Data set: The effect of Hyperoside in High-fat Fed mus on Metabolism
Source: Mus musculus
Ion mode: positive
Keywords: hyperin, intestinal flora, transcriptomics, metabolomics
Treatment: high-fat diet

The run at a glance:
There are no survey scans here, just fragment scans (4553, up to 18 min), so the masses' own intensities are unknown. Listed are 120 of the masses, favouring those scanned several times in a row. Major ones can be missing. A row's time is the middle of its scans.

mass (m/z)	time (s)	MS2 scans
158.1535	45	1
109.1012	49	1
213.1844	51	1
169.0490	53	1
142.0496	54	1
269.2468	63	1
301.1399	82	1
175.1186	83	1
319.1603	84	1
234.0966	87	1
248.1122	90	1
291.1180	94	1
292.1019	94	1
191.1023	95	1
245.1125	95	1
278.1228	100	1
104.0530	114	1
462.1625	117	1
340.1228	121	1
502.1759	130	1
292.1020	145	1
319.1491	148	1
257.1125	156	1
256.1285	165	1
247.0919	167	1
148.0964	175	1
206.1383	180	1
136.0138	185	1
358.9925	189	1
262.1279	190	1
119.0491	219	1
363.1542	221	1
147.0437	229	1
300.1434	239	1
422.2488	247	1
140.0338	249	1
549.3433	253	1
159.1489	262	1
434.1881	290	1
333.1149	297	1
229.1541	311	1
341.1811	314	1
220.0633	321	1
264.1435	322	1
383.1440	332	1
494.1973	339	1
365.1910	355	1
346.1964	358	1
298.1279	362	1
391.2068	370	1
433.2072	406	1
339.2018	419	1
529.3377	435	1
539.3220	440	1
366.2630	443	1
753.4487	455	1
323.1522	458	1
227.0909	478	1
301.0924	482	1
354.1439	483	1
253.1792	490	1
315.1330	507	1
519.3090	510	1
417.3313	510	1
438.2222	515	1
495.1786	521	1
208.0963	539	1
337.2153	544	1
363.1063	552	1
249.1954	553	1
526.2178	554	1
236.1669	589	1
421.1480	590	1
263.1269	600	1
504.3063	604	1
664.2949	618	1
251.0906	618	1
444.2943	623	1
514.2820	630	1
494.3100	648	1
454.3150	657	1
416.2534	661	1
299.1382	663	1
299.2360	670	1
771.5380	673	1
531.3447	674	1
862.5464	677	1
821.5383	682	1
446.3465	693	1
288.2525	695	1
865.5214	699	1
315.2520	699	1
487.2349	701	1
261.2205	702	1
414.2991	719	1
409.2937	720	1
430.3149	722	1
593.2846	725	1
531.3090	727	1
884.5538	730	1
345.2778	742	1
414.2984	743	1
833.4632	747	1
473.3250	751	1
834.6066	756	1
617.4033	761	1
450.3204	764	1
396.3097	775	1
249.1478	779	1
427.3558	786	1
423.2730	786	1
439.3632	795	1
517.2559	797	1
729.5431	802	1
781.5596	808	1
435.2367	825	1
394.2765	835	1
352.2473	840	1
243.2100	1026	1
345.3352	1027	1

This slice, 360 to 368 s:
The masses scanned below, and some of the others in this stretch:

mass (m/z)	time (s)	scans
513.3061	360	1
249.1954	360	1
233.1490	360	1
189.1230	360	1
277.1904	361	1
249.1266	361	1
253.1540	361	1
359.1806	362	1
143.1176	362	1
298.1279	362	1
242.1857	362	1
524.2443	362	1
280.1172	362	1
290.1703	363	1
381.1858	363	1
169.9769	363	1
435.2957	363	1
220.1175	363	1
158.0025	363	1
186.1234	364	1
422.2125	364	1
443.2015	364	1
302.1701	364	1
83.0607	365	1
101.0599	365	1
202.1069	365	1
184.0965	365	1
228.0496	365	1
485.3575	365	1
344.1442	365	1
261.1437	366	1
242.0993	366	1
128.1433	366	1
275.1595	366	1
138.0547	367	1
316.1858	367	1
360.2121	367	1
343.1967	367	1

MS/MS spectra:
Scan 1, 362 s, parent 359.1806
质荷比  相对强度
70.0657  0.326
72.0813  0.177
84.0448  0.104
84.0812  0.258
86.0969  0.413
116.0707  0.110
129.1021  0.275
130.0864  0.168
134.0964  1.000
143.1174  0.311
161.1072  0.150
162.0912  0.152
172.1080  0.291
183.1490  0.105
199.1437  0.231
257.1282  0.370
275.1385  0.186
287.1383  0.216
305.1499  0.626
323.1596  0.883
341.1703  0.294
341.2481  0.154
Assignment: Tentative composition C16H27N2O7+.
Peak formulas, by exact mass:
  70.0657 = C4H8N+
  72.0813 = C4H10N+
  84.0448 = C4H6NO+
  84.0812 = C5H10N+
  86.0969 = C5H12N+
  116.0707 = C5H10NO2+
  129.1021 = C6H13N2O+
  130.0864 = C6H12NO2+
  134.0964 = C9H12N+
  143.1174 = C7H15N2O+
  161.1072 = C10H13N2+
  162.0912 = C10H12NO+
  183.1490 = C10H19N2O+
  199.1437 = C10H19N2O2+
  257.1282 = C15H17N2O2+
  275.1385 = C15H19N2O3+
  287.1383 = C16H19N2O3+
  305.1499 = C16H21N2O4+
  323.1596 = C16H23N2O5+
  341.1703 = C16H25N2O6+

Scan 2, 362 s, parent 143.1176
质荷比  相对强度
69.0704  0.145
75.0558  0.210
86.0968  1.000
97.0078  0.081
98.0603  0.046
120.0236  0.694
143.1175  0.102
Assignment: Tentative composition C7H15N2O+.
Peak formulas, by exact mass:
  69.0704 = C5H9+
  75.0558 = C2H7N2O+
  86.0968 = C5H12N+
  98.0603 = C5H8NO+
  143.1175 = C7H15N2O+ precursor

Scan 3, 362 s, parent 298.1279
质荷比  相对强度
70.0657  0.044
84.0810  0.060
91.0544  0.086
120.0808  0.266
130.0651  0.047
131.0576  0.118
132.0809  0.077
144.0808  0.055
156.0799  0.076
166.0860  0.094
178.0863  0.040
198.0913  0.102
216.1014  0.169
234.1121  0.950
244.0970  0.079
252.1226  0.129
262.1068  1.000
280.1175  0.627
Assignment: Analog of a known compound (O=CC(NC(Cc1ccccc1)C(=O)O)C(O)C(O)C(O)CO); mass difference -30.0106, -CH2O. 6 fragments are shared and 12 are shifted. Likely C14H19NO6, observed as [M+H]+. Treat the relationship as a lead only.
Peak formulas, by exact mass:
  91.0544 = C7H7+
  120.0808 = C8H10N+
  130.0651 = C9H8N+
  132.0809 = C9H10N+
  144.0808 = C10H10N+
  156.0799 = C11H10N+
  166.0860 = C9H12NO2+
  178.0863 = C10H12NO2+
  198.0913 = C13H12NO+
  216.1014 = C13H14NO2+
  234.1121 = C13H16NO3+
  244.0970 = C14H14NO3+
  252.1226 = C13H18NO4+
  262.1068 = C14H16NO4+
  280.1175 = C14H18NO5+

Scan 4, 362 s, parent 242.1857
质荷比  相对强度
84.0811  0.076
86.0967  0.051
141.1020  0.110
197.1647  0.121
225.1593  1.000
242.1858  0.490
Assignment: Likely formula C12H23N3O2 ([M+H]+, ion C12H24N3O2+).
Peak formulas, by exact mass:
  84.0811 = C5H10N+
  86.0967 = C5H12N+
  141.1020 = C7H13N2O+
  197.1647 = C11H21N2O+
  225.1593 = C12H21N2O2+
  242.1858 = C12H24N3O2+ precursor
Chance of each structure for C12H23N3O2 [M+H]+:
  40% 3-(4-aminobutyl)-6-(2-methylpropyl)piperazine-2,5-dione, CC(C)CC1NC(=O)C(CCCCN)NC1=O
  10% 3-(4-aminobutyl)-6-[(2S)-butan-2-yl]piperazine-2,5-dione, CCC(C)C1NC(=O)C(CCCCN)NC1=O (in silico)
  50% something else

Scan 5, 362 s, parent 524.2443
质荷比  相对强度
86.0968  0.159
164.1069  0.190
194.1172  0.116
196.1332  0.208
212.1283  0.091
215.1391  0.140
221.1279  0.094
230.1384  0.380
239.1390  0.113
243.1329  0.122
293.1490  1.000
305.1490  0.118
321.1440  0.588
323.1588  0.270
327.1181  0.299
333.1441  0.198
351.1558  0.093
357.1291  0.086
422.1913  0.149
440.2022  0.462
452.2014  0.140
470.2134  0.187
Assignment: Precursor loses 3 H2O to 470.2134. Fragments with one fitting formula: 164.1069 C10H14NO+, 86.0968 C5H12N+.

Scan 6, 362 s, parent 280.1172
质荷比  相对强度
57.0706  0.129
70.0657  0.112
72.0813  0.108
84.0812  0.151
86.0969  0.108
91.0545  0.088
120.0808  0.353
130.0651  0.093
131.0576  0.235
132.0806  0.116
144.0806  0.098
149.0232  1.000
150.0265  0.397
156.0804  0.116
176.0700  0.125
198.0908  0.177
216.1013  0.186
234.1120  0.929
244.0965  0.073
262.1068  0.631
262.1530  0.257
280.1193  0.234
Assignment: Comes out with scan 3, and the two masses fit one molecule, C14H19NO6, as [M+H]+ there and [M+H-H2O]+ here. The ion is then C14H18NO5+.
Peak formulas, by exact mass:
  57.0706 = C4H9+
  70.0657 = C4H8N+
  72.0813 = C4H10N+
  84.0812 = C5H10N+
  86.0969 = C5H12N+
  91.0545 = C7H7+
  120.0808 = C8H10N+
  130.0651 = C9H8N+
  132.0806 = C9H10N+
  144.0806 = C10H10N+
  149.0232 = C8H5O3+
  156.0804 = C11H10N+
  176.0700 = C10H10NO2+
  198.0908 = C13H12NO+
  216.1013 = C13H14NO2+
  234.1120 = C13H16NO3+
  244.0965 = C14H14NO3+
  262.1068 = C14H16NO4+
  280.1193 = C14H18NO5+ precursor

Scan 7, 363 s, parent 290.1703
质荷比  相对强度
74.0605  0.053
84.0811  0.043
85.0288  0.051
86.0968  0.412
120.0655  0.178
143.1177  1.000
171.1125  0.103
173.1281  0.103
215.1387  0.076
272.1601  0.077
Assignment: Likely formula C12H23N3O5 ([M+H]+, ion C12H24N3O5+).
Peak formulas, by exact mass:
  74.0605 = C3H8NO+
  84.0811 = C5H10N+
  85.0288 = C4H5O2+
  86.0968 = C5H12N+
  120.0655 = C4H10NO3+
  143.1177 = C7H15N2O+
  171.1125 = C8H15N2O2+
  173.1281 = C8H17N2O2+
  215.1387 = C10H19N2O3+
  272.1601 = C12H22N3O4+
Chance of each structure for C12H23N3O5 [M+H]+:
  8% Leu-Ser-Ala, CC(C)CC(N)C(=O)NC(CO)C(=O)NC(C)C(=O)O
  7% Ser-Leu-Ala, CC(C)CC(NC(=O)C(N)CO)C(=O)NC(C)C(=O)O
  6% Gly-Leu-Thr, CC(C)CC(NC(=O)CN)C(=O)NC(C(=O)O)C(C)O
  79% something else

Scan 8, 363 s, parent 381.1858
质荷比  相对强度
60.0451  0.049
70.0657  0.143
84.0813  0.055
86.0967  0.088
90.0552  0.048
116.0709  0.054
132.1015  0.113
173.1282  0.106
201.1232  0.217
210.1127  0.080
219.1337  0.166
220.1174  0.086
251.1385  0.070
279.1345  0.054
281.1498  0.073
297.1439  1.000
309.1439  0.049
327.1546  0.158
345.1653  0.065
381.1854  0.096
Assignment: Likely formula C15H28N2O9 ([M+H]+, ion C15H29N2O9+). Likely class: Carboxylic acids and derivatives.
Peak formulas, by exact mass:
  60.0451 = C2H6NO+
  70.0657 = C4H8N+
  84.0813 = C5H10N+
  86.0967 = C5H12N+
  90.0552 = C3H8NO2+
  116.0709 = C5H10NO2+
  132.1015 = C6H14NO2+
  173.1282 = C8H17N2O2+
  201.1232 = C9H17N2O3+
  219.1337 = C9H19N2O4+
  220.1174 = C9H18NO5+
  251.1385 = C13H19N2O3+
  279.1345 = C14H19N2O4+
  281.1498 = C14H21N2O4+
  297.1439 = C14H21N2O5+
  309.1439 = C15H21N2O5+
  327.1546 = C15H23N2O6+
  345.1653 = C15H25N2O7+
  381.1854 = C15H29N2O9+ precursor

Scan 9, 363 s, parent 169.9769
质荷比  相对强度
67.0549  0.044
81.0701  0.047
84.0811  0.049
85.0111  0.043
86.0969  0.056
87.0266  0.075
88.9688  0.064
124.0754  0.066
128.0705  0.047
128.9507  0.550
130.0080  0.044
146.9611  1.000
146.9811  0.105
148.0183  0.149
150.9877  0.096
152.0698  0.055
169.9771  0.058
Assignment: Probably not a sample metabolite as such: iron adduct ion, FeC4H6N2O2+.

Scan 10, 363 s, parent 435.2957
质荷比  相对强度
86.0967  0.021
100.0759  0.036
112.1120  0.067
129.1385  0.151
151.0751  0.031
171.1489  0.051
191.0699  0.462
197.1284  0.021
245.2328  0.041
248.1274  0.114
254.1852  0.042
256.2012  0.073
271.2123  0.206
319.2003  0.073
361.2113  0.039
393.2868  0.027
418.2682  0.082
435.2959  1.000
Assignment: Formula only (level 4): C23H38N4O4, [M+H]+.
Peak formulas, by exact mass:
  86.0967 = C5H12N+
  100.0759 = C5H10NO+
  112.1120 = C7H14N+
  129.1385 = C7H17N2+
  151.0751 = C9H11O2+
  171.1489 = C9H19N2O+
  191.0699 = C11H11O3+
  197.1284 = C10H17N2O2+
  245.2328 = C12H29N4O+
  248.1274 = C14H18NO3+
  254.1852 = C13H24N3O2+
  256.2012 = C13H26N3O2+
  271.2123 = C13H27N4O2+
  361.2113 = C20H29N2O4+
  435.2959 = C23H39N4O4+ precursor

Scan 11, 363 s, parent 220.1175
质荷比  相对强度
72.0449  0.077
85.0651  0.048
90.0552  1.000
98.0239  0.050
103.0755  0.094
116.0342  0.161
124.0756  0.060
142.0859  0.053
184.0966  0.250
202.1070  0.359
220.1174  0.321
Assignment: [M+H]+, C9H17NO5, CC(C)(CO)C(O)C(=O)NCCC(=O)O, pantothenic acid [level 2]. (Organic oxygen compounds > Organooxygen compounds).
Peak formulas, by exact mass:
  72.0449 = C3H6NO+
  85.0651 = C5H9O+
  90.0552 = C3H8NO2+
  98.0239 = C4H4NO2+
  103.0755 = C5H11O2+ (piece *C(O)C(C)(C)CO)
  116.0342 = C4H6NO3+ (piece *C(=O)NCCC(=O)O)
  124.0756 = C7H10NO+
  142.0859 = C7H12NO2+
  184.0966 = C9H14NO3+
  202.1070 = C9H16NO4+
  220.1174 = C9H18NO5+ precursor

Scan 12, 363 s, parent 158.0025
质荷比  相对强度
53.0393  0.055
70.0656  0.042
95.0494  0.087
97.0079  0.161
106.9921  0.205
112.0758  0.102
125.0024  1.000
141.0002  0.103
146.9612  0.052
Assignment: Unassigned.

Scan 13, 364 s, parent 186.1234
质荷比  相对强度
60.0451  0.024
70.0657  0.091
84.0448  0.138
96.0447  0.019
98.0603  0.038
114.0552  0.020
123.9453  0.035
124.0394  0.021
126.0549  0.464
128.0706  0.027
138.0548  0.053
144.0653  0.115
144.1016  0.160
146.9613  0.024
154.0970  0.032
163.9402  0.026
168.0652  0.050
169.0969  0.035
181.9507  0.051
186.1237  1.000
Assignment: Tentative composition C8H16N3O2+.
Peak formulas, by exact mass:
  60.0451 = C2H6NO+
  70.0657 = C4H8N+
  84.0448 = C4H6NO+
  96.0447 = C5H6NO+
  98.0603 = C5H8NO+
  114.0552 = C5H8NO2+
  126.0549 = C6H8NO2+
  128.0706 = C6H10NO2+
  144.1016 = C7H14NO2+
  154.0970 = C7H12N3O+
  169.0969 = C8H13N2O2+
  186.1237 = C8H16N3O2+ precursor

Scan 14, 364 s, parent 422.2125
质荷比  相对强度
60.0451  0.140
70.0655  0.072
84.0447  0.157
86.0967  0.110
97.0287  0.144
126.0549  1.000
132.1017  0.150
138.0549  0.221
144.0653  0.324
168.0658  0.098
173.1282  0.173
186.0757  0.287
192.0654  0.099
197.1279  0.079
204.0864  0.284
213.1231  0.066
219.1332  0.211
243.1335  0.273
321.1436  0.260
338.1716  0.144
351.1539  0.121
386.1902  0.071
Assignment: Likely formula C17H31N3O9 ([M+H]+, ion C17H32N3O9+).
Peak formulas, by exact mass:
  60.0451 = C2H6NO+
  70.0655 = C4H8N+
  84.0447 = C4H6NO+
  86.0967 = C5H12N+
  97.0287 = C5H5O2+
  126.0549 = C6H8NO2+
  132.1017 = C6H14NO2+
  138.0549 = C7H8NO2+
  144.0653 = C6H10NO3+
  168.0658 = C8H10NO3+
  173.1282 = C8H17N2O2+
  186.0757 = C8H12NO4+
  192.0654 = C10H10NO3+
  197.1279 = C10H17N2O2+
  204.0864 = C8H14NO5+
  213.1231 = C10H17N2O3+
  219.1332 = C9H19N2O4+
  243.1335 = C11H19N2O4+
  321.1436 = C16H21N2O5+
  338.1716 = C16H24N3O5+
  351.1539 = C17H23N2O6+
Chance of each structure for C17H31N3O9 [M+H]+:
  7% CC(=O)NC1C(OCC(N)C(=O)NC(CC(C)C)C(=O)O)OC(CO)C(O)C1O (in silico)
  7% CCC(C)C(NC(=O)C(N)COC1OC(CO)C(O)C(O)C1NC(C)=O)C(=O)O (in silico)
  86% something else

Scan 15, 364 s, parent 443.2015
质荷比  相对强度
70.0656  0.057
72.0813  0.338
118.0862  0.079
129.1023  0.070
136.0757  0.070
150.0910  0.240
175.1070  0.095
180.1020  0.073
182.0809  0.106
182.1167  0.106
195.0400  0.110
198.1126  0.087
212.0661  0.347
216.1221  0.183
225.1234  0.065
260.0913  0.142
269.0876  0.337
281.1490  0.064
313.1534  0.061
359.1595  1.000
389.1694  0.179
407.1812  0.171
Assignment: Likely formula C20H30N2O9 ([M+H]+, ion C20H31N2O9+). Likely class: Carboxylic acids and derivatives.
Peak formulas, by exact mass:
  70.0656 = C4H8N+
  72.0813 = C4H10N+
  118.0862 = C5H12NO2+
  129.1023 = C6H13N2O+
  136.0757 = C8H10NO+
  150.0910 = C9H12NO+
  175.1070 = C7H15N2O3+
  180.1020 = C10H14NO2+
  182.0809 = C9H12NO3+
  182.1167 = C10H16NO2+
  195.0400 = C8H7N2O4+
  198.1126 = C10H16NO3+
  216.1221 = C10H18NO4+
  225.1234 = C11H17N2O3+
  281.1490 = C14H21N2O4+
  359.1595 = C19H23N2O5+
  389.1694 = C20H25N2O6+
  407.1812 = C20H27N2O7+
Chance of each structure for C20H30N2O9 [M+H]+:
  10% CC(C)C(NCC1(O)OCC(O)C(O)C1O)C(=O)NC(Cc1ccc(O)cc1)C(=O)O
  6% CC(C)C(NCC(=O)C(O)C(O)C(O)CO)C(=O)NC(Cc1ccc(O)cc1)C(=O)O (in silico)
  84% something else

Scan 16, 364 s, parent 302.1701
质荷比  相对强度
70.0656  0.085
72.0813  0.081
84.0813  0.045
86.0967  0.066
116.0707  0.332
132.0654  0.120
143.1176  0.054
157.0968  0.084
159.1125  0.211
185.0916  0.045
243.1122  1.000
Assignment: Ion formula C13H24N3O5+; adduct and structure open. Another ion of the same compound would help confirm this.

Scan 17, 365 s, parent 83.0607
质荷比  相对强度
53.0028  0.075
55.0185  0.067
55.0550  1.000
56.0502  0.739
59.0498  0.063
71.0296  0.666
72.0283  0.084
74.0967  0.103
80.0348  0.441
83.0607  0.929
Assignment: Precursor loses HCN to 56.0502.

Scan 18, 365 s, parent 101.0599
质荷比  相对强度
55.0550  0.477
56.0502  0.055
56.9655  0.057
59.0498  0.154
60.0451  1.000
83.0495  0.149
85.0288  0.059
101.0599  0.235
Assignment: Ion formula C5H9O2+; adduct and structure open. Possibly formed in the source.

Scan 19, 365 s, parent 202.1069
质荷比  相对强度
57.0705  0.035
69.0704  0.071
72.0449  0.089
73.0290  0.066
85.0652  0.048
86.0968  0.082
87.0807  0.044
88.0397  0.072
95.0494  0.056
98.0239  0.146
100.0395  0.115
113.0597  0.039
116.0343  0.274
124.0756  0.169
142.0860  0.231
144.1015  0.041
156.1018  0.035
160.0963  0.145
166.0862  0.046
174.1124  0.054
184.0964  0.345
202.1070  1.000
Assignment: Comes out with scan 11, and the two masses fit one molecule, C9H17NO5, as [M+H]+ there and [M+H-H2O]+ here. That would make the ion C9H16NO4+.
Peak formulas, by exact mass:
  57.0705 = C4H9+
  69.0704 = C5H9+
  72.0449 = C3H6NO+
  73.0290 = C3H5O2+
  85.0652 = C5H9O+
  86.0968 = C5H12N+
  87.0807 = C5H11O+
  88.0397 = C3H6NO2+
  95.0494 = C6H7O+
  98.0239 = C4H4NO2+
  100.0395 = C4H6NO2+
  113.0597 = C6H9O2+
  116.0343 = C4H6NO3+
  124.0756 = C7H10NO+
  142.0860 = C7H12NO2+
  144.1015 = C7H14NO2+
  156.1018 = C8H14NO2+
  160.0963 = C7H14NO3+
  166.0862 = C9H12NO2+
  174.1124 = C8H16NO3+
  184.0964 = C9H14NO3+
  202.1070 = C9H16NO4+ precursor

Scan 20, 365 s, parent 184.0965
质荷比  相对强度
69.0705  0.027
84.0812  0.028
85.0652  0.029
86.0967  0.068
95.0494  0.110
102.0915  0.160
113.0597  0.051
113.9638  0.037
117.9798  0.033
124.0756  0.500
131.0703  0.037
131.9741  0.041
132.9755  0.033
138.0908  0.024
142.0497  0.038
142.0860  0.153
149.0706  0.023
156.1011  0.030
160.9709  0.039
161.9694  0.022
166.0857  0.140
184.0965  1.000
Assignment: Elutes with scan 11, and together they fit one molecule, C9H17NO5, as [M+H]+ there and [M+H-2H2O]+ here. So this ion is probably C9H14NO3+.
Peak formulas, by exact mass:
  69.0705 = C5H9+
  84.0812 = C5H10N+
  85.0652 = C5H9O+
  86.0967 = C5H12N+
  95.0494 = C6H7O+
  102.0915 = C5H12NO+
  113.0597 = C6H9O2+
  124.0756 = C7H10NO+
  131.0703 = C6H11O3+
  138.0908 = C8H12NO+
  142.0497 = C6H8NO3+
  142.0860 = C7H12NO2+
  156.1011 = C8H14NO2+
  166.0857 = C9H12NO2+
  184.0965 = C9H14NO3+ precursor

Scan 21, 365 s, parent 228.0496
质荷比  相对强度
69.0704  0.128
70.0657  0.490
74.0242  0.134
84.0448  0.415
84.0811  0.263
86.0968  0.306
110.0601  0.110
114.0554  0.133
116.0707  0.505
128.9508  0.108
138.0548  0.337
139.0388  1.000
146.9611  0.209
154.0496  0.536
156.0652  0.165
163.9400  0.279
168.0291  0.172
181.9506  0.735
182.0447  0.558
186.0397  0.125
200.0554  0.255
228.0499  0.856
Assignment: Ion formula C9H10NO6+; adduct and structure open.
Peak formulas, by exact mass:
  74.0242 = C2H4NO2+
  84.0448 = C4H6NO+
  110.0601 = C6H8NO+
  114.0554 = C5H8NO2+
  138.0548 = C7H8NO2+
  139.0388 = C7H7O3+
  154.0496 = C7H8NO3+
  156.0652 = C7H10NO3+
  168.0291 = C7H6NO4+
  182.0447 = C8H8NO4+
  186.0397 = C7H8NO5+
  200.0554 = C8H10NO5+
  228.0499 = C9H10NO6+ precursor

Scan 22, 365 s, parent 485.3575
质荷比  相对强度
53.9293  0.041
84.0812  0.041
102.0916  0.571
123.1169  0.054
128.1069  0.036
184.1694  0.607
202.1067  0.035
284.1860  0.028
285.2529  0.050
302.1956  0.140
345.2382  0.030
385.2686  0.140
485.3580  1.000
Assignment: Likely formula C26H48N2O6 ([M+H]+, ion C26H49N2O6+). Likely class: Piperidines.
Peak formulas, by exact mass:
  84.0812 = C5H10N+
  102.0916 = C5H12NO+
  123.1169 = C9H15+
  128.1069 = C7H14NO+
  184.1694 = C11H22NO+
  202.1067 = C9H16NO4+
  284.1860 = C15H26NO4+
  285.2529 = C16H33N2O2+
  302.1956 = C15H28NO5+
  345.2382 = C17H33N2O5+
  385.2686 = C20H37N2O5+
  485.3580 = C26H49N2O6+ precursor
Chance of each structure for C26H48N2O6 [M+H]+:
  49% CC1(C)CC(OC(=O)CCC(=O)OC2CC(C)(C)N(CCO)C(C)(C)C2)CC(C)(C)N1CCO
  5% CCON1C(C)(C)CC(OC(=O)CCC(=O)OC2CC(C)(C)N(OCC)C(C)(C)C2)CC1(C)C
  46% something else

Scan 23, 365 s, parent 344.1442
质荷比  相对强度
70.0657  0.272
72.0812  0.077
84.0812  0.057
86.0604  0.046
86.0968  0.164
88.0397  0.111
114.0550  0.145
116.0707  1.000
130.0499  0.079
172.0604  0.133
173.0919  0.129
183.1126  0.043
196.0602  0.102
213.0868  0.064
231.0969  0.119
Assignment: Likely formula C14H21N3O7 ([M+H]+, ion C14H22N3O7+).
Peak formulas, by exact mass:
  70.0657 = C4H8N+
  72.0812 = C4H10N+
  84.0812 = C5H10N+
  86.0604 = C4H8NO+
  86.0968 = C5H12N+
  88.0397 = C3H6NO2+
  114.0550 = C5H8NO2+
  116.0707 = C5H10NO2+
  130.0499 = C5H8NO3+
  172.0604 = C7H10NO4+
  173.0919 = C7H13N2O3+
  183.1126 = C9H15N2O2+
  196.0602 = C9H10NO4+
  213.0868 = C9H13N2O4+
  231.0969 = C9H15N2O5+
Chance of each structure for C14H21N3O7 [M+H]+:
  19% CC(=O)NC(C)C(=O)NC(CC(=O)O)C(=O)N1CCCC1C(=O)O (in silico)
  81% something else

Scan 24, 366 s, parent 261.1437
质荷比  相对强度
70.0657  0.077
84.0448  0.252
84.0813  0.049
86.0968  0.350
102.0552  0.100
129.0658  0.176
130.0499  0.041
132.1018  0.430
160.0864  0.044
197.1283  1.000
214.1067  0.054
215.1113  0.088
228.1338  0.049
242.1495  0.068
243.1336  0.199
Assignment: Ion formula C11H21N2O5+; adduct and structure open. Likely class: Carboxylic acids and derivatives.
Peak formulas, by exact mass:
  70.0657 = C4H8N+
  84.0448 = C4H6NO+
  84.0813 = C5H10N+
  86.0968 = C5H12N+
  102.0552 = C4H8NO2+
  129.0658 = C5H9N2O2+
  130.0499 = C5H8NO3+
  132.1018 = C6H14NO2+
  197.1283 = C10H17N2O2+
  214.1067 = C10H16NO4+
  243.1336 = C11H19N2O4+

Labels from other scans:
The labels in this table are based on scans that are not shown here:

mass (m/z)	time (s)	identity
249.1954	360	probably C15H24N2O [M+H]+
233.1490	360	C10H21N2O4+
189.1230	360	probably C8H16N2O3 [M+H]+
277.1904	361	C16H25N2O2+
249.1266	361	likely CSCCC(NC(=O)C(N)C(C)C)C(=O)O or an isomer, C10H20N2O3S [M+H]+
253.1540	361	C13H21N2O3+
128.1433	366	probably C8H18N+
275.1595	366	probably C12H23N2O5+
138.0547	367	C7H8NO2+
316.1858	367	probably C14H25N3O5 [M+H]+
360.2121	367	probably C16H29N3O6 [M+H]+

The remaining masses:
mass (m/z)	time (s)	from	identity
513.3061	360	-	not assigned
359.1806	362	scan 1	tentatively C16H27N2O7+
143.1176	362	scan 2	tentatively C7H15N2O+
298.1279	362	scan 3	probably C14H19NO6 [M+H]+
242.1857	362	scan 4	probably C12H23N3O2 [M+H]+
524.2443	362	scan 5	not assigned
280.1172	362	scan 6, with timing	probably [M+H-H2O]+ of the molecule that gives 298.1279 (C14H19NO6)
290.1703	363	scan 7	probably C12H23N3O5 [M+H]+
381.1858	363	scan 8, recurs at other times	probably C15H28N2O9 [M+H]+ (perhaps background, or a peak's tail)
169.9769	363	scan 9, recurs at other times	probably an iron adduct ion (perhaps background, or a peak's tail)
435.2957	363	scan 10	probably C23H38N4O4 [M+H]+
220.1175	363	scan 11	putatively pantothenic acid, C9H17NO5 [M+H]+
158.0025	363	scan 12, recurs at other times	not assigned (perhaps background, or a peak's tail)
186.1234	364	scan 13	tentatively C8H16N3O2+
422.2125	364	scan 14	probably C17H31N3O9 [M+H]+
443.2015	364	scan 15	probably C20H30N2O9 [M+H]+
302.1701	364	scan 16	probably C13H24N3O5+
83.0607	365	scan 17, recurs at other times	not assigned (perhaps background, or a peak's tail)
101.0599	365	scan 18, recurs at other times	probably C5H9O2+ (perhaps background, or a peak's tail)
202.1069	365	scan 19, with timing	probably [M+H-H2O]+ of the molecule that gives 220.1175 (putatively pantothenic acid)
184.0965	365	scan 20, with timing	probably [M+H-2H2O]+ of the molecule that gives 220.1175 (putatively pantothenic acid)
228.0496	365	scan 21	C9H10NO6+
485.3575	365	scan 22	probably C26H48N2O6 [M+H]+
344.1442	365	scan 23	probably C14H21N3O7 [M+H]+
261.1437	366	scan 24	C11H21N2O5+
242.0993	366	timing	probably [M+Na]+ of the molecule that gives 220.1175 (putatively pantothenic acid)
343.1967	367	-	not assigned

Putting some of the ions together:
- At 362 s, 2 masses probably come from one molecule, C14H19NO6: 298.1279 [M+H]+ and 280.1172 [M+H-H2O]+.
- At 363 s, 4 masses probably come from one molecule, putatively pantothenic acid (C9H17NO5): 220.1175 [M+H]+, 242.0993 [M+Na]+, 202.1069 [M+H-H2O]+ and 184.0965 [M+H-2H2O]+.